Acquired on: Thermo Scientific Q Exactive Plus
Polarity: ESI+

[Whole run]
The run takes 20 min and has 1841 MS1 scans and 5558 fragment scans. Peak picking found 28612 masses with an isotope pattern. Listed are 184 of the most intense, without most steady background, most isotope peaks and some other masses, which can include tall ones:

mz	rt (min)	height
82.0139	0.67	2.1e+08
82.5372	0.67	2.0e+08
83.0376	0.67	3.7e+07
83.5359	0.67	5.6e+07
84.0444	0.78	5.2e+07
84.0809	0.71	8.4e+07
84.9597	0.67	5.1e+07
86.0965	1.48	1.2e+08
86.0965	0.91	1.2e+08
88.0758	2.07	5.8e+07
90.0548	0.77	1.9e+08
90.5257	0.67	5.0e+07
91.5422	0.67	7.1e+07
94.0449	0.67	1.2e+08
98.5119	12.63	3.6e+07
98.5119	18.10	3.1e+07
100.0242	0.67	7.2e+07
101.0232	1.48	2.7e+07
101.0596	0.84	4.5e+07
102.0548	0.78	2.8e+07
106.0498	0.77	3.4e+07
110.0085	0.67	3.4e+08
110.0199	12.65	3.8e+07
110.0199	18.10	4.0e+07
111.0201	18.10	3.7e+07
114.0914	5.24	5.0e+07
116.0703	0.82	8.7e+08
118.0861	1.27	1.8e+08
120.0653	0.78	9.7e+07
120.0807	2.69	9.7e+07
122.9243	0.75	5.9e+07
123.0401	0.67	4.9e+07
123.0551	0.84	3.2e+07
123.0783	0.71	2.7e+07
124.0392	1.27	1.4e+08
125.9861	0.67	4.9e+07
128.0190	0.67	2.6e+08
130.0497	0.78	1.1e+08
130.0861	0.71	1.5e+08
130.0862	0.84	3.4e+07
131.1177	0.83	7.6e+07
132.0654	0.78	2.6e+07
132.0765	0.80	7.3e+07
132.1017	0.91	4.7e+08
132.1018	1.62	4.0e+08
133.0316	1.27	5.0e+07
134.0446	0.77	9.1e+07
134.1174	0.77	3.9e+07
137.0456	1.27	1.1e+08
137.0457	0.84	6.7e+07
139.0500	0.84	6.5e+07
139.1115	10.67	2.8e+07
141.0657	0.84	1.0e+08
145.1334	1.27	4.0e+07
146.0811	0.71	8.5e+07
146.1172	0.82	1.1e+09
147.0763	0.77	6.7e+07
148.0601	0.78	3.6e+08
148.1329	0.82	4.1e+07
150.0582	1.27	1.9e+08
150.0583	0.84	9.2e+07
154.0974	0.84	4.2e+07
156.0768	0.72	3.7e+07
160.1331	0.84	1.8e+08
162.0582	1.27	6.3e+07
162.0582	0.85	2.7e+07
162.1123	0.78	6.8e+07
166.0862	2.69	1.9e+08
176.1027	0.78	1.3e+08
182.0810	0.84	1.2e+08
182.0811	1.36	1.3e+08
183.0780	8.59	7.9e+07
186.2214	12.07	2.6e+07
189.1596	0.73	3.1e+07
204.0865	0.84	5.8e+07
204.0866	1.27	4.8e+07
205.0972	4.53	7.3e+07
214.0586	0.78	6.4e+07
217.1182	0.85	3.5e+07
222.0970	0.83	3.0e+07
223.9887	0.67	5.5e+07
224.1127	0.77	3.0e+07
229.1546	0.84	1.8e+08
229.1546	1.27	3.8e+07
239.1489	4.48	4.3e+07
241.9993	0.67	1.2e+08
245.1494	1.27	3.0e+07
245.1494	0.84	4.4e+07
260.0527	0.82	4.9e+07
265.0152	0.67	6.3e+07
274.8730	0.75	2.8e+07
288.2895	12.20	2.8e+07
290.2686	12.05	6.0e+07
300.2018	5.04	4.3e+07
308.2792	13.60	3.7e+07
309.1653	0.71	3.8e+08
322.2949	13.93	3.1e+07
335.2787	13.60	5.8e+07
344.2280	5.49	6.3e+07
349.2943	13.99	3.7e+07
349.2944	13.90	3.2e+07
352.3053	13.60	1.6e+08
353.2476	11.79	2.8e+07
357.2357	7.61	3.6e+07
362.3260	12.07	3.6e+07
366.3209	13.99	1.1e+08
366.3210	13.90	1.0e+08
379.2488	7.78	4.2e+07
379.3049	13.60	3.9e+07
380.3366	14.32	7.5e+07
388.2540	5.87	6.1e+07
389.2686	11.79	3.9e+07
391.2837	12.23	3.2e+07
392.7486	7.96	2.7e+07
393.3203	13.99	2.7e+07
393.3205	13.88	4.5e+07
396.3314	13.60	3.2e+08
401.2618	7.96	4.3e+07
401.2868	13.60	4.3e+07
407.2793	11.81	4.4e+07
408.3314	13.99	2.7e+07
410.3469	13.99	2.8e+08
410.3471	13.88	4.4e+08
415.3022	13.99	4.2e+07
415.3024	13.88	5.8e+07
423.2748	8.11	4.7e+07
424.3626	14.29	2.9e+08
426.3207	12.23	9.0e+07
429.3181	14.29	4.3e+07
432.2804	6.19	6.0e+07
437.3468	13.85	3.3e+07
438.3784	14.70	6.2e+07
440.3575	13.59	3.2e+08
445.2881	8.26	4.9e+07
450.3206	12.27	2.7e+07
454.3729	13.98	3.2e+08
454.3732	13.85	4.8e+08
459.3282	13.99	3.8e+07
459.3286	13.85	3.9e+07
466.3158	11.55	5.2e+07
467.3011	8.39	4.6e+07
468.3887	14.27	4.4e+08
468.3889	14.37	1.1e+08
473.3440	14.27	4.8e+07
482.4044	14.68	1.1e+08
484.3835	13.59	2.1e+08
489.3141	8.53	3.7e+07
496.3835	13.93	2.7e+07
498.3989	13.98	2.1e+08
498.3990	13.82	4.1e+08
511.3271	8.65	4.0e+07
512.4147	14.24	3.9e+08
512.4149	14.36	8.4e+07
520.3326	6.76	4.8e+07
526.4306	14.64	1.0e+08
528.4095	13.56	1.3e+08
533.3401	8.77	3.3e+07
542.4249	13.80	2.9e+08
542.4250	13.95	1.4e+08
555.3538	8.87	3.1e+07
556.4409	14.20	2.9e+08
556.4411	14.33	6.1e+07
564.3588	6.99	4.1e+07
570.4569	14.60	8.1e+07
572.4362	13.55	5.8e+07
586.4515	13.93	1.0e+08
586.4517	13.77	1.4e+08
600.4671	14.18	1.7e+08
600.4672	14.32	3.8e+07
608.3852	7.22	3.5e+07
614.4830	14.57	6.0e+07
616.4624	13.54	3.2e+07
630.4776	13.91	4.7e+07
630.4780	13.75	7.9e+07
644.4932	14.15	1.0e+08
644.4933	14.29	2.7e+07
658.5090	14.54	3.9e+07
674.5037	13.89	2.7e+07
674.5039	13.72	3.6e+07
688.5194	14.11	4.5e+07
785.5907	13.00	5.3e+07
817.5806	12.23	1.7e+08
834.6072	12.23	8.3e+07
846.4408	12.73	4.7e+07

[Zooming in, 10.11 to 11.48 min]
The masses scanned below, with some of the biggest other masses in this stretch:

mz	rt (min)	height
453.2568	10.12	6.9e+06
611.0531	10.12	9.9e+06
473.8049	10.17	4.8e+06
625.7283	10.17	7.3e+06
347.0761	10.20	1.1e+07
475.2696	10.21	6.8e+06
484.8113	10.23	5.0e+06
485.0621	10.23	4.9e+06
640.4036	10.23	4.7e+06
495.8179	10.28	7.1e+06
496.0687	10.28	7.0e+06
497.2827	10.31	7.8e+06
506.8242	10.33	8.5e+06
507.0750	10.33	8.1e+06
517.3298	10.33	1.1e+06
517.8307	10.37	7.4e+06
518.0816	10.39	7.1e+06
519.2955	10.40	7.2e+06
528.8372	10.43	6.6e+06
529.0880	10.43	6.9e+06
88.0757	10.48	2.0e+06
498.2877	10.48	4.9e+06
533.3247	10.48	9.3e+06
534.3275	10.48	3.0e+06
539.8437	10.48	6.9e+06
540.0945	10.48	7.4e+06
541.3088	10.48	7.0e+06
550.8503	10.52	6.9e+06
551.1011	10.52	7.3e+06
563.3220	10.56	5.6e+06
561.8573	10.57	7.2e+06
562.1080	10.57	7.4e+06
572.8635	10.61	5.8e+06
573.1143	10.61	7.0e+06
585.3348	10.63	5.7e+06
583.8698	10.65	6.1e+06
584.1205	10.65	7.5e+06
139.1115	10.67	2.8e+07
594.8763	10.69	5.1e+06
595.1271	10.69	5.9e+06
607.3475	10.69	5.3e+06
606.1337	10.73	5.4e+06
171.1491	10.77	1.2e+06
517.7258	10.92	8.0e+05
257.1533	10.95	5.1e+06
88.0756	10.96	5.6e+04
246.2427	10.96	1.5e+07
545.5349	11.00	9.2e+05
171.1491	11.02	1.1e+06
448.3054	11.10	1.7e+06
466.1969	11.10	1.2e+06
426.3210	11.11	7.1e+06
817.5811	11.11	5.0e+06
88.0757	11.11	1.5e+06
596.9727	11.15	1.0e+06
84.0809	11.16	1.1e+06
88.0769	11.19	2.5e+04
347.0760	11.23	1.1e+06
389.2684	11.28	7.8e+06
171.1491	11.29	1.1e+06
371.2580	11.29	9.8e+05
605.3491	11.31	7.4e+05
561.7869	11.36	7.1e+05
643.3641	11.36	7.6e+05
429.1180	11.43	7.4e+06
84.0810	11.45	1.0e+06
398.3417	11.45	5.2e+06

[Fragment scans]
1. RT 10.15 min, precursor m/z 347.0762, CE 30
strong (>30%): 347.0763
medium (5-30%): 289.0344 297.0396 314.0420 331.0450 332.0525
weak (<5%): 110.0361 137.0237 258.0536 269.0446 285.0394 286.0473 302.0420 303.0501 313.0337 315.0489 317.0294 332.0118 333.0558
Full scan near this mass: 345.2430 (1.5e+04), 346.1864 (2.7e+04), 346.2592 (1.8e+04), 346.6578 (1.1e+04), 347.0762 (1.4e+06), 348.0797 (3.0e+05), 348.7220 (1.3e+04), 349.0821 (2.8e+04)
Level 2: Axillarin | C17H14O8 | [M+H]+ | c1(OC)c(-c2ccc(O)c(O)c2)oc2cc(O)c(OC)c(O)c2c1=O Stereochemistry is not determined.
Peaks:
- 137.0237 C7H5O3+
- 269.0446 C15H9O5+ loss of C2H6O3
- 285.0394 C15H9O6+ loss of C2H6O2
- 286.0473 C15H10O6+•
- 289.0344 C14H9O7+ loss of C3H6O
- 297.0396 C16H9O6+
- 303.0501 C15H11O7+ loss of C2H4O
- 313.0337 C16H9O7+
- 314.0420 C16H10O7+•
- 315.0489 C16H11O7+ loss of CH4O
- 317.0294 C15H9O8+ loss of C2H6
- 331.0450 C16H11O8+ loss of CH4
- 332.0525 C16H12O8+•
- 347.0763 precursor

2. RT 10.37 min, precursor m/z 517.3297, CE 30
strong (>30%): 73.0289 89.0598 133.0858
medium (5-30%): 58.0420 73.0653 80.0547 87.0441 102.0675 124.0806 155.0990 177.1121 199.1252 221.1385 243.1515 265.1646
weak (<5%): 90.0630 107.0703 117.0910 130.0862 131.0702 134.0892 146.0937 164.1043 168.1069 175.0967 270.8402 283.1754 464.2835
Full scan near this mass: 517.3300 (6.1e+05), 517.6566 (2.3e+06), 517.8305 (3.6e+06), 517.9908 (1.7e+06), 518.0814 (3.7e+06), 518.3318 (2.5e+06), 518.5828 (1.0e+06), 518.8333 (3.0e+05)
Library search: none. No formula scored well. Low-mass fragments fit 89.0598 C4H9O2+, 87.0441 C4H7O2+, 73.0653 C4H9O+, 73.0289 C3H5O2+. The spectrum may be mixed.

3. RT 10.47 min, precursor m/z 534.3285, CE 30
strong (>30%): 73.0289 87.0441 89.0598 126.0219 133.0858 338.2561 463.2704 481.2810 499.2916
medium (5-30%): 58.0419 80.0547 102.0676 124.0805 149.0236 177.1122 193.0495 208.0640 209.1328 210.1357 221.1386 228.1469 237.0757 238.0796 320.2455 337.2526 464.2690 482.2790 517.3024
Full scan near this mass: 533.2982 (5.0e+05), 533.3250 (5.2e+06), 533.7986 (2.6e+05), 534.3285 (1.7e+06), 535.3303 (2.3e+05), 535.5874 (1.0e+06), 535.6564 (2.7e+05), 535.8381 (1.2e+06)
Likely Taurocholic acid, CC(CCC(=O)NCCS(=O)(=O)O)C1CCC2C3C(O)CC4CC(O)CCC4(C)C3CC(O)C12C or a close isomer (C26H45NO7S, [M+NH4]+). The selected precursor is its M+1 isotope peak.

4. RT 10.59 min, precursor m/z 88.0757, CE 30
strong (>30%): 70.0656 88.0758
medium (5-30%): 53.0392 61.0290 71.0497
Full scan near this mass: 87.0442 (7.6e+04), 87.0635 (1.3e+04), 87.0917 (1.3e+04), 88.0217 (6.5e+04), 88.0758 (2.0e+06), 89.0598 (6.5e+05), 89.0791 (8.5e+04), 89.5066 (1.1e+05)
Likely formula C4H9NO ([M+H]+, ion C4H10NO+).
Structure candidates for C4H9NO [M+H]+, most likely first:
- 3-iminobutan-2-ol, CC(=N)C(C)O, p=0.13
- 4-iminobutan-2-ol, CC(O)CC=N, p=0.08
- 4-iminobutan-1-ol, N=CCCCO, p=0.05
- not listed, p=0.74
Peaks:
- 53.0392 C4H5+ loss of H2O + NH3
- 70.0656 C4H8N+ loss of H2O
- 71.0497 C4H7O+ loss of NH3
- 88.0758 precursor

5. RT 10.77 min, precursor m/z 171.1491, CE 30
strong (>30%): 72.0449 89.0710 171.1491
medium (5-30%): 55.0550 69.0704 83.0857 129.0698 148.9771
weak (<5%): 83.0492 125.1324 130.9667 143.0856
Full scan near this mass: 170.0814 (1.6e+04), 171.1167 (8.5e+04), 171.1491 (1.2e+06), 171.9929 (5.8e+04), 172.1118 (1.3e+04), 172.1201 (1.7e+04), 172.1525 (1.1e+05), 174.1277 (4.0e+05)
Likely formula C9H18N2O ([M+H]+, ion C9H19N2O+).
Structure candidates for C9H18N2O [M+H]+, most likely first:
- 3-Cyclohexyl-1,1-dimethylurea, CN(C)C(=O)NC1CCCCC1, p=0.24
- not listed, p=0.76
Peaks:
- 55.0550 C4H7+
- 69.0704 C5H9+
- 72.0449 C3H6NO+ loss of C6H13N
- 83.0857 C6H11+ loss of C3H8N2O
- 89.0710 C3H9N2O+ loss of C6H10
- 171.1491 precursor

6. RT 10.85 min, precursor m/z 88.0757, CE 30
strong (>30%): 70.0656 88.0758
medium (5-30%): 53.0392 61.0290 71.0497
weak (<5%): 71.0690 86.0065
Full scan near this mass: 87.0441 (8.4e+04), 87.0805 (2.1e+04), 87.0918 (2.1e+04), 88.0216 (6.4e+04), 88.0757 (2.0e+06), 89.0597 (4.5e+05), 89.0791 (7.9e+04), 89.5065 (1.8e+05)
Likely formula C4H9NO ([M+H]+, ion C4H10NO+).
Structure candidates for C4H9NO [M+H]+, most likely first:
- 3-iminobutan-2-ol, CC(=N)C(C)O, p=0.13
- 4-iminobutan-2-ol, CC(O)CC=N, p=0.08
- 4-iminobutan-1-ol, N=CCCCO, p=0.05
- not listed, p=0.74
Peaks:
- 53.0392 C4H5+ loss of H2O + NH3
- 70.0656 C4H8N+ loss of H2O
- 71.0497 C4H7O+ loss of NH3
- 88.0758 precursor

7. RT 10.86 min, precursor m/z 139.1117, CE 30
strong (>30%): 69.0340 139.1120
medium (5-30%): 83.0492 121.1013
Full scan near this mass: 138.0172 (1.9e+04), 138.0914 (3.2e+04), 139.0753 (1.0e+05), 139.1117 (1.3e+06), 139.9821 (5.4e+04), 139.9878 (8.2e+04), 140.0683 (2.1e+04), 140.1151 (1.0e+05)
Composition C9H15O+; not identified further.
Structure candidates for C9H14O [M+H]+, most likely first:
- Isophorone, CC1=CC(=O)CC(C)(C)C1, p=0.16
- Nona-2,5-dien-4-one, CC=CC(=O)C=CCCC, p=0.07
- not listed, p=0.77
Peaks:
- 69.0340 C4H5O+ loss of C5H10
- 83.0492 C5H7O+ loss of C4H8
- 121.1013 C9H13+ loss of H2O
- 139.1120 precursor

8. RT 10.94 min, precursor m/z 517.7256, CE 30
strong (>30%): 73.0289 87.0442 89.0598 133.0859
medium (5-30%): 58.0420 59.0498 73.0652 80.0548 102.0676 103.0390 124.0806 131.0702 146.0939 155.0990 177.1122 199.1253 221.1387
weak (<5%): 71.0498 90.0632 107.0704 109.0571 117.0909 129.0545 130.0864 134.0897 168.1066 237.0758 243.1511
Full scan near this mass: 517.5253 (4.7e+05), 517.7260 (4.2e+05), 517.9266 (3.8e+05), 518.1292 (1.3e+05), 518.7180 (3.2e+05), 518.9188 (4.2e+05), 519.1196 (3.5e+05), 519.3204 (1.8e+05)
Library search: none. No formula scored well. Low-mass fragments fit 131.0702 C6H11O3+, 103.0390 C4H7O3+, 89.0598 C4H9O2+, 87.0442 C4H7O2+, 73.0652 C4H9O+, 73.0289 C3H5O2+, 59.0498 C3H7O+. The spectrum may be mixed.

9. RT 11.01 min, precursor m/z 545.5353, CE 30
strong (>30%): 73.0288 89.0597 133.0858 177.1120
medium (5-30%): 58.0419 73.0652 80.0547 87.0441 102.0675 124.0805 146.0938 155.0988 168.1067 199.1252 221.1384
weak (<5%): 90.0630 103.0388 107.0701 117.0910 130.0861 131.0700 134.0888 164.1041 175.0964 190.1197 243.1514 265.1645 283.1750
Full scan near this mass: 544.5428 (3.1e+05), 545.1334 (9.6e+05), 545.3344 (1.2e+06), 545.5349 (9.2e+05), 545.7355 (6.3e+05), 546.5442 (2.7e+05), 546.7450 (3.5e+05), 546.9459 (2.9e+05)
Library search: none. No formula scored well. Low-mass fragments fit 89.0597 C4H9O2+, 87.0441 C4H7O2+, 73.0652 C4H9O+, 73.0288 C3H5O2+. The spectrum may be mixed.

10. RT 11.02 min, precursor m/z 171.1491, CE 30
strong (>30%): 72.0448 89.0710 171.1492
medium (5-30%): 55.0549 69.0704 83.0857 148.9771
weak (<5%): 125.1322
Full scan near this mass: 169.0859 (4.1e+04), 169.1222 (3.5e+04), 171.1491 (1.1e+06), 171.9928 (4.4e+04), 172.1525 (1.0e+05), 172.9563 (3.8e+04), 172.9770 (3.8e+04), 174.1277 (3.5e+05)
Likely formula C9H18N2O ([M+H]+, ion C9H19N2O+).
Structure candidates for C9H18N2O [M+H]+, most likely first:
- 3-Cyclohexyl-1,1-dimethylurea, CN(C)C(=O)NC1CCCCC1, p=0.28
- not listed, p=0.72
Peaks:
- 55.0549 C4H7+
- 69.0704 C5H9+
- 72.0448 C3H6NO+ loss of C6H13N
- 83.0857 C6H11+ loss of C3H8N2O
- 89.0710 C3H9N2O+ loss of C6H10
- 171.1492 precursor

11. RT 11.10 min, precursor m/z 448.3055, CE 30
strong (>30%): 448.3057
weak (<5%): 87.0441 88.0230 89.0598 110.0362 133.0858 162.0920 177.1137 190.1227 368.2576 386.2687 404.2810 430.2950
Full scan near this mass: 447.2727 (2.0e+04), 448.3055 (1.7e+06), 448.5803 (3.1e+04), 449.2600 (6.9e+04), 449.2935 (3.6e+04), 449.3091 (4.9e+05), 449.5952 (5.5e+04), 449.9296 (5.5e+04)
Composition C26H42NO5+; not identified further.
Peaks:
- 87.0441 C4H7O2+
- 110.0362 C6H6O2+•
- 162.0920 C10H12NO+
- 190.1227 C12H16NO+
- 368.2576 C24H34NO2+
- 386.2687 C24H36NO3+ loss of C2H6O2
- 404.2810 C24H38NO4+ loss of C2H4O
- 430.2950 C26H40NO4+ loss of H2O
- 448.3057 precursor

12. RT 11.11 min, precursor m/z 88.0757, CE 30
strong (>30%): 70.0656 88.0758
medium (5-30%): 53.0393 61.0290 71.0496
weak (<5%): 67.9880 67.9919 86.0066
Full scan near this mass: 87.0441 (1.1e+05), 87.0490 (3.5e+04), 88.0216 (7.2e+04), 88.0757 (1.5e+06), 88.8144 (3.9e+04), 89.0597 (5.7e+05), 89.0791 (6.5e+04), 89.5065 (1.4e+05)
Likely formula C4H9NO ([M+H]+, ion C4H10NO+).
Structure candidates for C4H9NO [M+H]+, most likely first:
- 3-iminobutan-2-ol, CC(=N)C(C)O, p=0.13
- 4-iminobutan-2-ol, CC(O)CC=N, p=0.08
- 4-iminobutan-1-ol, N=CCCCO, p=0.05
- not listed, p=0.74
Peaks:
- 53.0393 C4H5+ loss of H2O + NH3
- 70.0656 C4H8N+ loss of H2O
- 71.0496 C4H7O+ loss of NH3
- 88.0758 precursor

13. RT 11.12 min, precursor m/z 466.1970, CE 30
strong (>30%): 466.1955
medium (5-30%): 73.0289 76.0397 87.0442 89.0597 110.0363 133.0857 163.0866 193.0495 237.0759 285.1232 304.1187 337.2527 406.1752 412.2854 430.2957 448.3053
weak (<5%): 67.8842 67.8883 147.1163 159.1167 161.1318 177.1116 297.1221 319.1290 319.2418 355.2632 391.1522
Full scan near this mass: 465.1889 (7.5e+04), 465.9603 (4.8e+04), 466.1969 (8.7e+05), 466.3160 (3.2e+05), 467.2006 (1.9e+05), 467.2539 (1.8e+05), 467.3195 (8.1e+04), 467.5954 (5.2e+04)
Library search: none. No formula scored well. Losses from the precursor: C2H4O2 to 406.1752. Low-mass fragments fit 161.1318 C12H17+, 159.1167 C12H15+, 147.1163 C11H15+, 89.0597 C4H9O2+, 87.0442 C4H7O2+, 76.0397 C2H6NO2+, 73.0289 C3H5O2+.

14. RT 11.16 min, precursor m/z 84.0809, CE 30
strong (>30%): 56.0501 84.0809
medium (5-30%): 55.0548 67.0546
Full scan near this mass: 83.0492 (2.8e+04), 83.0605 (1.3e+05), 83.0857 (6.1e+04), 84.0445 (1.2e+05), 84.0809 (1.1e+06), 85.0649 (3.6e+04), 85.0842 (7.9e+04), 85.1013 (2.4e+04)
Composition C5H10N+; not identified further.
Structure candidates, most likely first:
- Prolinol, OCC1CCCN1 as [M+H-H2O]+, p=0.21
- piperidin-3-ol, OC1CCCNC1 as [M+H-H2O]+, p=0.10
- Tetrahydropyridine, C1=CNCCC1 as [M+H]+, p=0.05
- not listed, p=0.64
Peaks:
- 55.0548 C4H7+ loss of CH3N
- 56.0501 C3H6N+ loss of C2H4
- 67.0546 C5H7+ loss of NH3
- 84.0809 precursor

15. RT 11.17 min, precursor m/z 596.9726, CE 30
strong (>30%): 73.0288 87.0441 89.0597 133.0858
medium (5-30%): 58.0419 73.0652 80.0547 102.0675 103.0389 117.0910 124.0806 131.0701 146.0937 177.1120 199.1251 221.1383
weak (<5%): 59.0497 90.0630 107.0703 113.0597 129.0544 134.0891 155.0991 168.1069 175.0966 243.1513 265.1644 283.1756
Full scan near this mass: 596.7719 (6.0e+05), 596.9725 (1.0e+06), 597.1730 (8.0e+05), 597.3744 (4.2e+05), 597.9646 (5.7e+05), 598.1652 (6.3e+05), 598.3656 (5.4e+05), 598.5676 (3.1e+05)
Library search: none. No formula scored well. Low-mass fragments fit 131.0701 C6H11O3+, 117.0910 C6H13O2+, 103.0389 C4H7O3+, 89.0597 C4H9O2+, 87.0441 C4H7O2+, 73.0652 C4H9O+, 73.0288 C3H5O2+. The spectrum may be mixed.

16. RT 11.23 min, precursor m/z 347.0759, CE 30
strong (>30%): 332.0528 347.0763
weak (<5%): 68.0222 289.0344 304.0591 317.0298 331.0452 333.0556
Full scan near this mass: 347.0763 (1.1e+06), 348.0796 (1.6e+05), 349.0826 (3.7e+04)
Composition C17H15O8+; not identified further.
Peaks:
- 317.0298 C15H9O8+ loss of C2H6
- 331.0452 C16H11O8+ loss of CH4
- 332.0528 C16H12O8+•
- 347.0763 precursor

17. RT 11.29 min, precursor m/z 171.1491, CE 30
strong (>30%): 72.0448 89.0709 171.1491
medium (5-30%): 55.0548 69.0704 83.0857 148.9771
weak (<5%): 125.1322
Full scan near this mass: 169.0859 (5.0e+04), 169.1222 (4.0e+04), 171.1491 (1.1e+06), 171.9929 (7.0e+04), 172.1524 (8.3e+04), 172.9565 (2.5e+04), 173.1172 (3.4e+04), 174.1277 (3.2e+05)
Likely formula C9H18N2O ([M+H]+, ion C9H19N2O+).
Structure candidates for C9H18N2O [M+H]+, most likely first:
- 3-Cyclohexyl-1,1-dimethylurea, CN(C)C(=O)NC1CCCCC1, p=0.28
- not listed, p=0.72
Peaks:
- 55.0548 C4H7+
- 69.0704 C5H9+
- 72.0448 C3H6NO+ loss of C6H13N
- 83.0857 C6H11+ loss of C3H8N2O
- 89.0709 C3H9N2O+ loss of C6H10
- 171.1491 precursor

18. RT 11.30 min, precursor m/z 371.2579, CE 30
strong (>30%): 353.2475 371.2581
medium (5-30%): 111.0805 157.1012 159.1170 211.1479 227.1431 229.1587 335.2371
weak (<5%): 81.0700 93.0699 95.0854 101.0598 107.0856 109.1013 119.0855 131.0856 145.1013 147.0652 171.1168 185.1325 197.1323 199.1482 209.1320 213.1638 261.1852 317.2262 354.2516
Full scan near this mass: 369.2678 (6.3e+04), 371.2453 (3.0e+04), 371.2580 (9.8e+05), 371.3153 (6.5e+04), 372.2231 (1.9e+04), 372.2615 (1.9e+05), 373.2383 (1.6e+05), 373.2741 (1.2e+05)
Composition C24H35O3+; not identified further.
Peaks:
- 81.0700 C6H9+
- 93.0699 C7H9+
- 95.0854 C7H11+
- 101.0598 C5H9O2+
- 107.0856 C8H11+
- 109.1013 C8H13+
- 111.0805 C7H11O+
- 119.0855 C9H11+
- 131.0856 C10H11+
- 145.1013 C11H13+
- 157.1012 C12H13+
- 159.1170 C12H15+
- 171.1168 C13H15+
- 185.1325 C14H17+
- 197.1323 C15H17+
- 199.1482 C15H19+
- 209.1320 C16H17+
- 211.1479 C16H19+
- 213.1638 C16H21+
- 227.1431 C16H19O+
- 229.1587 C16H21O+
- 261.1852 C17H25O2+
- 317.2262 C24H29+ loss of 3 H2O
- 335.2371 C24H31O+ loss of 2 H2O
- 353.2475 C24H33O2+ loss of H2O
- 371.2581 precursor

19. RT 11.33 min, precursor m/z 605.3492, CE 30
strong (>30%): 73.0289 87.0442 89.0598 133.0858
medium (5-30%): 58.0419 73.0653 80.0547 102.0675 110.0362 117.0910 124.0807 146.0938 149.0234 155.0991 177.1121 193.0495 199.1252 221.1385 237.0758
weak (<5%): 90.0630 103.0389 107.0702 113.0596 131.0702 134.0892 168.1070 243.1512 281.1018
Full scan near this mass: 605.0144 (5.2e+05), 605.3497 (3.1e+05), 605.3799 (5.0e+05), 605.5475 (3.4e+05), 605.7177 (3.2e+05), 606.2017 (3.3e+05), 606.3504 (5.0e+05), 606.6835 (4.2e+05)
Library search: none. No formula scored well. Low-mass fragments fit 117.0910 C6H13O2+, 89.0598 C4H9O2+, 87.0442 C4H7O2+, 73.0653 C4H9O+, 73.0289 C3H5O2+. The spectrum may be mixed.

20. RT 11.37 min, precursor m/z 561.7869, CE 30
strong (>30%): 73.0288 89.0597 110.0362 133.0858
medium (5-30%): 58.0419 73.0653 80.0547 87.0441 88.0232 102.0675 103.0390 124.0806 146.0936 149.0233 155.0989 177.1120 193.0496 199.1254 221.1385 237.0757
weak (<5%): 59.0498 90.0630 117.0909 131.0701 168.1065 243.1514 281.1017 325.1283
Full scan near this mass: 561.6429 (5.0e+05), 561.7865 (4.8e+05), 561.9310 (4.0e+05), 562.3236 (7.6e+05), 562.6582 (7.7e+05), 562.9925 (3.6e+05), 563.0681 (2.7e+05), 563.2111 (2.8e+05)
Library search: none. No formula scored well. Low-mass fragments fit 103.0390 C4H7O3+, 89.0597 C4H9O2+, 87.0441 C4H7O2+, 73.0653 C4H9O+, 73.0288 C3H5O2+. The spectrum may be mixed.

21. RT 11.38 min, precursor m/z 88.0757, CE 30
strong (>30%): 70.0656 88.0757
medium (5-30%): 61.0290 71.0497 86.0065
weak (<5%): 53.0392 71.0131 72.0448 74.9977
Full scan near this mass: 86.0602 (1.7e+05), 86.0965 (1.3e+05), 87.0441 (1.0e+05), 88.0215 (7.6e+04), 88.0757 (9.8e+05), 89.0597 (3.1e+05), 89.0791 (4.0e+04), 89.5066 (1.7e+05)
Likely formula C4H9NO ([M+H]+, ion C4H10NO+).
Peaks:
- 53.0392 C4H5+ loss of H2O + NH3
- 70.0656 C4H8N+ loss of H2O
- 71.0497 C4H7O+ loss of NH3
- 88.0757 precursor

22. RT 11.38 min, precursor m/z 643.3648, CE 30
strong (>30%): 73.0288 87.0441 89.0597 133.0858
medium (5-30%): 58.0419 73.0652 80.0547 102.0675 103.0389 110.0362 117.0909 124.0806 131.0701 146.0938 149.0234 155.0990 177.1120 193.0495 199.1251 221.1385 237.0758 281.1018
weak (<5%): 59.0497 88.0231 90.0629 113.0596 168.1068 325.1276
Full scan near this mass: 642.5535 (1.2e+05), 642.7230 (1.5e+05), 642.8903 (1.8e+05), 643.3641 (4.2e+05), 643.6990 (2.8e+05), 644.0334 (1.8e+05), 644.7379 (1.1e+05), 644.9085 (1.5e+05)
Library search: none. No formula scored well. Low-mass fragments fit 131.0701 C6H11O3+, 117.0909 C6H13O2+, 103.0389 C4H7O3+, 89.0597 C4H9O2+, 87.0441 C4H7O2+, 73.0652 C4H9O+, 73.0288 C3H5O2+. The spectrum may be mixed.

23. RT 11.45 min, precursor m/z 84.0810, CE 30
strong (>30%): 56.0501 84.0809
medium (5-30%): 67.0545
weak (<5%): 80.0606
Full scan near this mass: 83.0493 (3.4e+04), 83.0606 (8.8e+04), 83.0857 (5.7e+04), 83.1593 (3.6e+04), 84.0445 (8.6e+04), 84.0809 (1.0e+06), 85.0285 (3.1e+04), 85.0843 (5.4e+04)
Composition C5H10N+; not identified further.
Structure candidates for C5H9N [M+H]+, most likely first:
- 2-ethylidenecyclopropan-1-amine, CC=C1CC1N, p=0.12
- 1,2,3,6-Tetrahydropyridine, C1=CCNCC1, p=0.07
- 2-Methylbutyronitrile, CCC(C)C#N, p=0.06
- not listed, p=0.75
Peaks:
- 56.0501 C3H6N+ loss of C2H4
- 67.0545 C5H7+ loss of NH3
- 84.0809 precursor

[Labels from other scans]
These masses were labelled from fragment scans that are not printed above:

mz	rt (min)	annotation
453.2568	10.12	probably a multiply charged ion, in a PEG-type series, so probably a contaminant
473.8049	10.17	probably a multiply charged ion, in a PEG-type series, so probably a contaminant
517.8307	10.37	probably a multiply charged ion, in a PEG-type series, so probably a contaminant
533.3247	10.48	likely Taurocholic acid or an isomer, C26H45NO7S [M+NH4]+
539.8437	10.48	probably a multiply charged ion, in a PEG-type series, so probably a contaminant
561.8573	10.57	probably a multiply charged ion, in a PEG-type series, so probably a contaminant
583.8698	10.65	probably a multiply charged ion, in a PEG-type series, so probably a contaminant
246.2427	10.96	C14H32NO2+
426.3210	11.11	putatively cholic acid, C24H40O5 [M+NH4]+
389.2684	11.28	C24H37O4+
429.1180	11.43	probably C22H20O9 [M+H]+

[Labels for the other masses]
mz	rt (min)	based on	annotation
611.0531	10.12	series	probably a PEG-type polymer or detergent, one of a series 44.026 Da apart in neutral mass
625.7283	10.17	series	probably a PEG-type polymer or detergent, one of a series 44.026 Da apart in neutral mass
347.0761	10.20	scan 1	putatively Axillarin, C17H14O8 [M+H]+
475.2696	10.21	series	probably a PEG-type polymer or detergent, one of a series 44.026 Da apart in neutral mass
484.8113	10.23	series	probably a PEG-type polymer or detergent, one of a series 44.026 Da apart in neutral mass
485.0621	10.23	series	probably a PEG-type polymer or detergent, one of a series 44.026 Da apart in neutral mass
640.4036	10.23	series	probably a PEG-type polymer or detergent, one of a series 44.026 Da apart in neutral mass
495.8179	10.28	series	probably a PEG-type polymer or detergent, one of a series 44.026 Da apart in neutral mass
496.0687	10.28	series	probably a PEG-type polymer or detergent, one of a series 44.026 Da apart in neutral mass
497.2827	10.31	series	probably a PEG-type polymer or detergent, one of a series 44.026 Da apart in neutral mass
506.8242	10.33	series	probably a PEG-type polymer or detergent, one of a series 44.026 Da apart in neutral mass
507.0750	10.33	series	probably a PEG-type polymer or detergent, one of a series 44.026 Da apart in neutral mass
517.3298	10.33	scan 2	unassigned
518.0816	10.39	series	probably a PEG-type polymer or detergent, one of a series 44.026 Da apart in neutral mass
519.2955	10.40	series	probably a PEG-type polymer or detergent, one of a series 44.026 Da apart in neutral mass
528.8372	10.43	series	probably a PEG-type polymer or detergent, one of a series 44.026 Da apart in neutral mass
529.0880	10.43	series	probably a PEG-type polymer or detergent, one of a series 44.026 Da apart in neutral mass
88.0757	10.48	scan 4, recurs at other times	probably C4H9NO [M+H]+ (perhaps background, or a peak's tail)
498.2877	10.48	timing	probably [M+H-H2O]+ of the molecule that gives 533.3247 (likely Taurocholic acid or an isomer)
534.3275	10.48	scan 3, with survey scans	probably an isotope peak of 533.3247
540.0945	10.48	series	probably a PEG-type polymer or detergent, one of a series 44.026 Da apart in neutral mass
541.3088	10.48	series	probably a PEG-type polymer or detergent, one of a series 44.026 Da apart in neutral mass
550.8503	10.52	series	probably a PEG-type polymer or detergent, one of a series 44.026 Da apart in neutral mass
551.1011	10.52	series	probably a PEG-type polymer or detergent, one of a series 44.026 Da apart in neutral mass
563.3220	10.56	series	probably a PEG-type polymer or detergent, one of a series 44.026 Da apart in neutral mass
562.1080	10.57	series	probably a PEG-type polymer or detergent, one of a series 44.026 Da apart in neutral mass
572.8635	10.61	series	probably a PEG-type polymer or detergent, one of a series 44.026 Da apart in neutral mass
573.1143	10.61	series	probably a PEG-type polymer or detergent, one of a series 44.026 Da apart in neutral mass
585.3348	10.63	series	probably a PEG-type polymer or detergent, one of a series 44.026 Da apart in neutral mass
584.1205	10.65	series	probably a PEG-type polymer or detergent, one of a series 44.026 Da apart in neutral mass
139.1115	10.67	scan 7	C9H15O+
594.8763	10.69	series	probably a PEG-type polymer or detergent, one of a series 44.026 Da apart in neutral mass
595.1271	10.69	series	probably a PEG-type polymer or detergent, one of a series 44.026 Da apart in neutral mass
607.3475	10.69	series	probably a PEG-type polymer or detergent, one of a series 44.026 Da apart in neutral mass
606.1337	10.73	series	probably a PEG-type polymer or detergent, one of a series 44.026 Da apart in neutral mass
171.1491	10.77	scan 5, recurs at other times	probably C9H18N2O [M+H]+ (perhaps background, or a peak's tail)
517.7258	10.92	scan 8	unassigned
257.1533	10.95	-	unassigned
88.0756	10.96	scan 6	probably C4H9NO [M+H]+
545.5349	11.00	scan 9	unassigned
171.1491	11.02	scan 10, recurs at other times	probably C9H18N2O [M+H]+ (perhaps background, or a peak's tail)
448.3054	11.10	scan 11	C26H42NO5+
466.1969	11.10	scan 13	unassigned
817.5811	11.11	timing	probably [2M+H]+ of the molecule that gives 426.3210 (putatively cholic acid)
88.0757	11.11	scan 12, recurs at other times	probably C4H9NO [M+H]+ (perhaps background, or a peak's tail)
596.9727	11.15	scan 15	unassigned
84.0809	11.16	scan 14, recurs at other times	C5H10N+ (perhaps background, or a peak's tail)
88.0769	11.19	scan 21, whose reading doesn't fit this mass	unassigned
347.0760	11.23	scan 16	C17H15O8+
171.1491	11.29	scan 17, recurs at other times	probably C9H18N2O [M+H]+ (perhaps background, or a peak's tail)
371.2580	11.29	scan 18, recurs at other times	C24H35O3+ (perhaps background, or a peak's tail)
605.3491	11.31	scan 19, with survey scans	probably an isotope peak of 605.0142
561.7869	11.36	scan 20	unassigned
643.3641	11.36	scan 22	unassigned
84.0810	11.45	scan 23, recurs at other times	C5H10N+ (perhaps background, or a peak's tail)
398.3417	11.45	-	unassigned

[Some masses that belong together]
- At 10.48 min, 2 masses probably come from one molecule, likely Taurocholic acid or an isomer (C26H45NO7S): 533.3247 [M+NH4]+ and 498.2877 [M+H-H2O]+.
- At 11.11 min, 2 masses probably come from one molecule, putatively cholic acid (C24H40O5): 426.3210 [M+NH4]+ and 817.5811 [2M+H]+.